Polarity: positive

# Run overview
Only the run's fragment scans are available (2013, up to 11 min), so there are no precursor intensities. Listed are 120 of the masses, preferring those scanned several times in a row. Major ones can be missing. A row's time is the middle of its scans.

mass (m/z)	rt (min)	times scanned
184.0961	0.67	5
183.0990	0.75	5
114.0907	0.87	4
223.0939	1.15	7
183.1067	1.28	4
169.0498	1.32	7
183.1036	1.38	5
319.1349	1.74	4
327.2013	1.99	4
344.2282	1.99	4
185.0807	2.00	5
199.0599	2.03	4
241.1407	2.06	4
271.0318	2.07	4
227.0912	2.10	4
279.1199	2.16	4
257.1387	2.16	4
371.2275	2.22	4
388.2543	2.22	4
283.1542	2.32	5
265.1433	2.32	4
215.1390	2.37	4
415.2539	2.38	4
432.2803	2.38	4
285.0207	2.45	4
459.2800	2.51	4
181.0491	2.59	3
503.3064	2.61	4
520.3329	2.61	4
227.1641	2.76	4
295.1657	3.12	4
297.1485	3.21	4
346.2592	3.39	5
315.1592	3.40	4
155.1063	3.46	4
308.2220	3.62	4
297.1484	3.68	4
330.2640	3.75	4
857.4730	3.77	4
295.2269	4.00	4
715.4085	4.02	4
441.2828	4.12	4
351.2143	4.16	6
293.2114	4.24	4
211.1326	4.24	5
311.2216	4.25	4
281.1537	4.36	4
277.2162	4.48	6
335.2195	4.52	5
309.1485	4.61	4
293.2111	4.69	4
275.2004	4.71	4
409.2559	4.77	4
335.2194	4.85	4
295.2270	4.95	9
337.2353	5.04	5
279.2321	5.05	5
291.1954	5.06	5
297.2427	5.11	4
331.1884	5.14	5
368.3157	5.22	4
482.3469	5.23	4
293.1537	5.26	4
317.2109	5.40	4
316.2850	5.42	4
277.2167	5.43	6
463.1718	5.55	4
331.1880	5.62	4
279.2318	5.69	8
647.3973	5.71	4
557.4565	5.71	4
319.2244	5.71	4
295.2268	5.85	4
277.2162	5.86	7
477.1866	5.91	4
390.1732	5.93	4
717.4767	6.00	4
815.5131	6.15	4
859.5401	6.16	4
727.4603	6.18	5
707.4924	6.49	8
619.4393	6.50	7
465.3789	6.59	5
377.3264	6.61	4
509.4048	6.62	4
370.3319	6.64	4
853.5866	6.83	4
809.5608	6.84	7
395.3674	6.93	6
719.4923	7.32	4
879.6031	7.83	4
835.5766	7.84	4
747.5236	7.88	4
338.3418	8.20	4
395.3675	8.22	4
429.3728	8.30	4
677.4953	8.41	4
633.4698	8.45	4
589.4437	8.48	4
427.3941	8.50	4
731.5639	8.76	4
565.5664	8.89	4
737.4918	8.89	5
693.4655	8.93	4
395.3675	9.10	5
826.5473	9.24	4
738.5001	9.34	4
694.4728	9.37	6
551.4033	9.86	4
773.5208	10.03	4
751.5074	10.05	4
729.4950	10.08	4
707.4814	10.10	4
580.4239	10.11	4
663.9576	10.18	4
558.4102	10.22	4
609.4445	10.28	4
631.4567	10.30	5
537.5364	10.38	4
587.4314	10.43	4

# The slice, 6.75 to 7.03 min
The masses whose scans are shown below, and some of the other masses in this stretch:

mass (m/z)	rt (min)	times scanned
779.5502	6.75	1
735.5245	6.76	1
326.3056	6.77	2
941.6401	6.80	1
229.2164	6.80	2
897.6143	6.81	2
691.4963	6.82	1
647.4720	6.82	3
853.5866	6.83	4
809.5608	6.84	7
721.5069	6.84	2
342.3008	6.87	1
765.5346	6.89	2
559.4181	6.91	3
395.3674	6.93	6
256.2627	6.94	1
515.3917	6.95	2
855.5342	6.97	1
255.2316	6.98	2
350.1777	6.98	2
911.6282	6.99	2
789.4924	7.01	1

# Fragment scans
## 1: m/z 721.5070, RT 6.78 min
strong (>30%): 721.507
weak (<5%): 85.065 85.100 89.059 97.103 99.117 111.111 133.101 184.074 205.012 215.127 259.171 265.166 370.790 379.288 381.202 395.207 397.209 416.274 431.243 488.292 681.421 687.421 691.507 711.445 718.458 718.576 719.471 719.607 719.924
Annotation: Tentative composition C36H74NaO12+. This ion alone may not settle the call.

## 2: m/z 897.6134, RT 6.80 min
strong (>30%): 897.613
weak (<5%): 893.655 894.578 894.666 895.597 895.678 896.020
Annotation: Tentative composition C44H90NaO16+. This ion alone may not settle the call.

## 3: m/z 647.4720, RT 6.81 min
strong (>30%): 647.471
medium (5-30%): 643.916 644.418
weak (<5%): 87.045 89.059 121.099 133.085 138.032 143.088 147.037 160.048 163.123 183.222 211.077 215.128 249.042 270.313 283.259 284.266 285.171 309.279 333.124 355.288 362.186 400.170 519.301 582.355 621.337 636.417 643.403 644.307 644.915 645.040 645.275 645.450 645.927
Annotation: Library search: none. No confident formula. Fragments with one fitting formula: 163.123 C10H15N2+, 133.085 C6H13O3+, 89.059 C4H9O2+. Often a marker: 133.085 (polyethylene glycol unit), 89.059 (polyethylene glycol unit); isomers are possible.

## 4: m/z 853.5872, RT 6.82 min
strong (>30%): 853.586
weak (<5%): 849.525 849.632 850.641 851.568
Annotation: Tentative composition C42H86NaO15+. This ion alone may not settle the call.

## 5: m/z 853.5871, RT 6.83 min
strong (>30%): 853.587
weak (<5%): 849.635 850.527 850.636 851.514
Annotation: Tentative composition C42H86NaO15+. This ion alone may not settle the call.

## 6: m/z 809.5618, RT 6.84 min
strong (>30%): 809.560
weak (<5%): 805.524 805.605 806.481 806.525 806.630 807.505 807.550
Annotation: Tentative composition C40H82NaO14+. This ion alone may not settle the call.

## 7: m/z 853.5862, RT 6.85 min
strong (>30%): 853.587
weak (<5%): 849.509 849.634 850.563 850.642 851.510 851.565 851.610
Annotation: Tentative composition C42H86NaO15+. This ion alone may not settle the call.

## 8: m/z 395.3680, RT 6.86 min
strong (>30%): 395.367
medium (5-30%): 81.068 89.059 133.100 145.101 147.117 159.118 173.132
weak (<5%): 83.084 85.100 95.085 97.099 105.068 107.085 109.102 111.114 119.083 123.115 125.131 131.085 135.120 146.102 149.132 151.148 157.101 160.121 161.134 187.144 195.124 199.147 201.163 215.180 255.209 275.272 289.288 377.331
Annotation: Tentative composition C29H47+.

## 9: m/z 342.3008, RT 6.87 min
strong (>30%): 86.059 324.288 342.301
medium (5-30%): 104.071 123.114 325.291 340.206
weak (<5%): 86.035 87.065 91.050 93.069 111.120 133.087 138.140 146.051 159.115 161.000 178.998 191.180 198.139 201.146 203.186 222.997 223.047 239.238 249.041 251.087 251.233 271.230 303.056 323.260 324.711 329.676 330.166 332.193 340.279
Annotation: Likely formula C20H39NO3 ([M+H]+, ion C20H40NO3+). A better scan would help confirm this. Estimated probability 0.70.
Fragment ions: 86.059 C4H8NO+; 104.071 C4H10NO2+; 324.288 C20H38NO2+ (H2O lost); 342.301 precursor

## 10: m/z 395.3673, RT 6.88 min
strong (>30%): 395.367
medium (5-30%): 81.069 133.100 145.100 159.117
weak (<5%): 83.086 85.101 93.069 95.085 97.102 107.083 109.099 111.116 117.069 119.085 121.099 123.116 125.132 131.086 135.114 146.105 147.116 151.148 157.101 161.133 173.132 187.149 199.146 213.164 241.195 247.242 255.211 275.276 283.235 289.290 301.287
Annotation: Tentative composition C29H47+. Estimated probability 0.88.
Candidates, with the chance of each: Ikshusterol, CCC(CCC(C)C1CCC2C3C(O)C=C4CC(O)CCC4(C)C3CCC12C)C(C)C as [M+H-2H2O]+ 0.19; Stigmast-4-ene-3,6-diol, CCC(CCC(C)C1CCC2C3CC(O)C4=CC(O)CCC4(C)C3CCC12C)C(C)C as [M+H-2H2O]+ 0.04; CCC(CCC(C)C1CCC2C3C=CC4=CC=CCC4(C)C3CCC12C)C(C)C as [M+H]+ 0.04; not listed 0.73
Fragment ions: 81.069 C6H9+; 83.086 C6H11+; 85.101 C6H13+; 93.069 C7H9+; 95.085 C7H11+; 97.102 C7H13+; 111.116 C8H15+; 117.069 C9H9+; 119.085 C9H11+; 123.116 C9H15+; 125.132 C9H17+; 133.100 C10H13+; 145.100 C11H13+; 147.116 C11H15+; 151.148 C11H19+; 157.101 C12H13+; 159.117 C12H15+; 161.133 C12H17+; 173.132 C13H17+; 199.146 C15H19+; 213.164 C16H21+; 247.242 C18H31+; 301.287 C22H37+ (C7H10 lost); 395.367 precursor

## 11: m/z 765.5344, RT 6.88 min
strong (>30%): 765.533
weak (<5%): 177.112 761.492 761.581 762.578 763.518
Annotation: Tentative composition C38H78NaO13+. This ion alone may not settle the call.

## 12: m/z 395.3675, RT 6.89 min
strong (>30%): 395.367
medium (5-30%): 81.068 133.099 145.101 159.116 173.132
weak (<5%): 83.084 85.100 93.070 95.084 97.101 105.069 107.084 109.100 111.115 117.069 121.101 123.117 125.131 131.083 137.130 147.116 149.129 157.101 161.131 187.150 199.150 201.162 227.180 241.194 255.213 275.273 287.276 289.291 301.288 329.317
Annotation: Tentative composition C29H47+. Estimated probability 0.88.
Candidates, with the chance of each: Ikshusterol, CCC(CCC(C)C1CCC2C3C(O)C=C4CC(O)CCC4(C)C3CCC12C)C(C)C as [M+H-2H2O]+ 0.19; Stigmast-4-ene-3,6-diol, CCC(CCC(C)C1CCC2C3CC(O)C4=CC(O)CCC4(C)C3CCC12C)C(C)C as [M+H-2H2O]+ 0.04; CCC(CCC(C)C1CCC2C3C=CC4=CC=CCC4(C)C3CCC12C)C(C)C as [M+H]+ 0.04; not listed 0.73
Fragment ions: 85.100 C6H13+; 93.070 C7H9+; 95.084 C7H11+; 97.101 C7H13+; 105.069 C8H9+; 107.084 C8H11+; 109.100 C8H13+; 117.069 C9H9+; 121.101 C9H13+; 123.117 C9H15+; 125.131 C9H17+; 145.101 C11H13+; 147.116 C11H15+; 157.101 C12H13+; 159.116 C12H15+; 161.131 C12H17+; 173.132 C13H17+; 201.162 C15H21+; 241.194 C18H25+; 275.273 C20H35+; 301.288 C22H37+ (C7H10 lost); 395.367 precursor

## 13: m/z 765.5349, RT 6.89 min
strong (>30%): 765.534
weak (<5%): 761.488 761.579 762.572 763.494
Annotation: Tentative composition C38H78NaO13+. This ion alone may not settle the call.

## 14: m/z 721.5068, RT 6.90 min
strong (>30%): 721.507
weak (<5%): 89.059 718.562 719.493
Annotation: Tentative composition C36H74NaO12+. This ion alone may not settle the call.

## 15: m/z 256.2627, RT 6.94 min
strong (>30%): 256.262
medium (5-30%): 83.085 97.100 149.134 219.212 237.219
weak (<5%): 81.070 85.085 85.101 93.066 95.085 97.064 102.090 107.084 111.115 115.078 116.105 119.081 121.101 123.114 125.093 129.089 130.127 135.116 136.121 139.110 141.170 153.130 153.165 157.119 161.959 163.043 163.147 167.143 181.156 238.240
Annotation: Tentative composition C16H34NO+. A better scan would help confirm this.

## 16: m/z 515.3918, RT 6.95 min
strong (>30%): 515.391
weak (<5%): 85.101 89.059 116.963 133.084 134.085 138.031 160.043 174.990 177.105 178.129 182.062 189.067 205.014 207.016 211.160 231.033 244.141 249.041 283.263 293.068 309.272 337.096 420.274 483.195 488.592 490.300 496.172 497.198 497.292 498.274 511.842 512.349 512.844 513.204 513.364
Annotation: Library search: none. No confident formula. Fragments with one fitting formula: 89.059 C4H9O2+, 85.101 C6H13+. Often a marker: 89.059 (polyethylene glycol unit); isomers are possible.

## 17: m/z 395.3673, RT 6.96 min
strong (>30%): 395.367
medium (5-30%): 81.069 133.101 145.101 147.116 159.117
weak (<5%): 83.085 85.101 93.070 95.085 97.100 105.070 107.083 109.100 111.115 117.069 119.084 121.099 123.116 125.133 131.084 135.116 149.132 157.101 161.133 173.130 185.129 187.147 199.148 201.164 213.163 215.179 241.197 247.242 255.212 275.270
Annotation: Tentative composition C29H47+. Estimated probability 0.88.
Candidates, with the chance of each: Ikshusterol, CCC(CCC(C)C1CCC2C3C(O)C=C4CC(O)CCC4(C)C3CCC12C)C(C)C as [M+H-2H2O]+ 0.19; Stigmast-4-ene-3,6-diol, CCC(CCC(C)C1CCC2C3CC(O)C4=CC(O)CCC4(C)C3CCC12C)C(C)C as [M+H-2H2O]+ 0.04; CCC(CCC(C)C1CCC2C3C=CC4=CC=CCC4(C)C3CCC12C)C(C)C as [M+H]+ 0.04; not listed 0.73
Fragment ions: 81.069 C6H9+; 83.085 C6H11+; 85.101 C6H13+; 93.070 C7H9+; 95.085 C7H11+; 97.100 C7H13+; 105.070 C8H9+; 109.100 C8H13+; 117.069 C9H9+; 119.084 C9H11+; 123.116 C9H15+; 125.133 C9H17+; 131.084 C10H11+; 133.101 C10H13+; 135.116 C10H15+; 145.101 C11H13+; 147.116 C11H15+; 149.132 C11H17+; 157.101 C12H13+; 159.117 C12H15+; 161.133 C12H17+; 187.147 C14H19+; 199.148 C15H19+; 201.164 C15H21+; 213.163 C16H21+; 215.179 C16H23+; 395.367 precursor

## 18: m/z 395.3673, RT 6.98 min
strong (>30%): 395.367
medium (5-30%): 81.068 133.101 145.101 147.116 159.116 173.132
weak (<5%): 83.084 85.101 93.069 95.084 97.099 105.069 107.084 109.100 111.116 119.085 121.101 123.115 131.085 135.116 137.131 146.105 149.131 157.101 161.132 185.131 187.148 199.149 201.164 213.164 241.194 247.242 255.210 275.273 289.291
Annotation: Tentative composition C29H47+. Estimated probability 0.88.
Candidates, with the chance of each: Ikshusterol, CCC(CCC(C)C1CCC2C3C(O)C=C4CC(O)CCC4(C)C3CCC12C)C(C)C as [M+H-2H2O]+ 0.19; Stigmast-4-ene-3,6-diol, CCC(CCC(C)C1CCC2C3CC(O)C4=CC(O)CCC4(C)C3CCC12C)C(C)C as [M+H-2H2O]+ 0.04; CCC(CCC(C)C1CCC2C3C=CC4=CC=CCC4(C)C3CCC12C)C(C)C as [M+H]+ 0.04; not listed 0.73
Fragment ions: 85.101 C6H13+; 93.069 C7H9+; 95.084 C7H11+; 105.069 C8H9+; 107.084 C8H11+; 109.100 C8H13+; 111.116 C8H15+; 119.085 C9H11+; 121.101 C9H13+; 131.085 C10H11+; 133.101 C10H13+; 135.116 C10H15+; 137.131 C10H17+; 145.101 C11H13+; 147.116 C11H15+; 149.131 C11H17+; 157.101 C12H13+; 159.116 C12H15+; 161.132 C12H17+; 173.132 C13H17+; 185.131 C14H17+; 187.148 C14H19+; 241.194 C18H25+; 247.242 C18H31+; 255.210 C19H27+; 395.367 precursor

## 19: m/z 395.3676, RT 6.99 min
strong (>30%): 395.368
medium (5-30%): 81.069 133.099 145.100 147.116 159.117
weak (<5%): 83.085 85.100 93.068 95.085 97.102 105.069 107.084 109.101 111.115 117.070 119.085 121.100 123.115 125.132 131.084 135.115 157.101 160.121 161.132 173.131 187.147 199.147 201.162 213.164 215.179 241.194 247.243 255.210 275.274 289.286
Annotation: Tentative composition C29H47+. Estimated probability 0.88.
Candidates, with the chance of each: Ikshusterol, CCC(CCC(C)C1CCC2C3C(O)C=C4CC(O)CCC4(C)C3CCC12C)C(C)C as [M+H-2H2O]+ 0.19; Stigmast-4-ene-3,6-diol, CCC(CCC(C)C1CCC2C3CC(O)C4=CC(O)CCC4(C)C3CCC12C)C(C)C as [M+H-2H2O]+ 0.04; CCC(CCC(C)C1CCC2C3C=CC4=CC=CCC4(C)C3CCC12C)C(C)C as [M+H]+ 0.04; not listed 0.73
Fragment ions: 81.069 C6H9+; 83.085 C6H11+; 95.085 C7H11+; 97.102 C7H13+; 105.069 C8H9+; 107.084 C8H11+; 109.101 C8H13+; 117.070 C9H9+; 119.085 C9H11+; 121.100 C9H13+; 125.132 C9H17+; 131.084 C10H11+; 135.115 C10H15+; 145.100 C11H13+; 147.116 C11H15+; 157.101 C12H13+; 159.117 C12H15+; 161.132 C12H17+; 173.131 C13H17+; 187.147 C14H19+; 199.147 C15H19+; 201.162 C15H21+; 215.179 C16H23+; 241.194 C18H25+; 255.210 C19H27+; 395.368 precursor

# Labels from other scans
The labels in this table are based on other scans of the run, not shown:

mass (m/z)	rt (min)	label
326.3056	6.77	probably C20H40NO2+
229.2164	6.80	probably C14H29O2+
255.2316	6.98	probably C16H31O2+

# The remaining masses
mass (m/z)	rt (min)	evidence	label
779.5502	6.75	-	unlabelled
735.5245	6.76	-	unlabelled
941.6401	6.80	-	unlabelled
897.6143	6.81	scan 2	tentatively C44H90NaO16+
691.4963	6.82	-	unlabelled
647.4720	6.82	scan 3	unlabelled
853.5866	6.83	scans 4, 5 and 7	tentatively C42H86NaO15+
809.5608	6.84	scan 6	tentatively C40H82NaO14+
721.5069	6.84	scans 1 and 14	tentatively C36H74NaO12+
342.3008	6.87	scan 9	probably C20H39NO3 [M+H]+
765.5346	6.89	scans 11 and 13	tentatively C38H78NaO13+
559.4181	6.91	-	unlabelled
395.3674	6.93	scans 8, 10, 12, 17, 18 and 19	tentatively C29H47+
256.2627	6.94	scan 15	tentatively C16H34NO+
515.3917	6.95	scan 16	unlabelled
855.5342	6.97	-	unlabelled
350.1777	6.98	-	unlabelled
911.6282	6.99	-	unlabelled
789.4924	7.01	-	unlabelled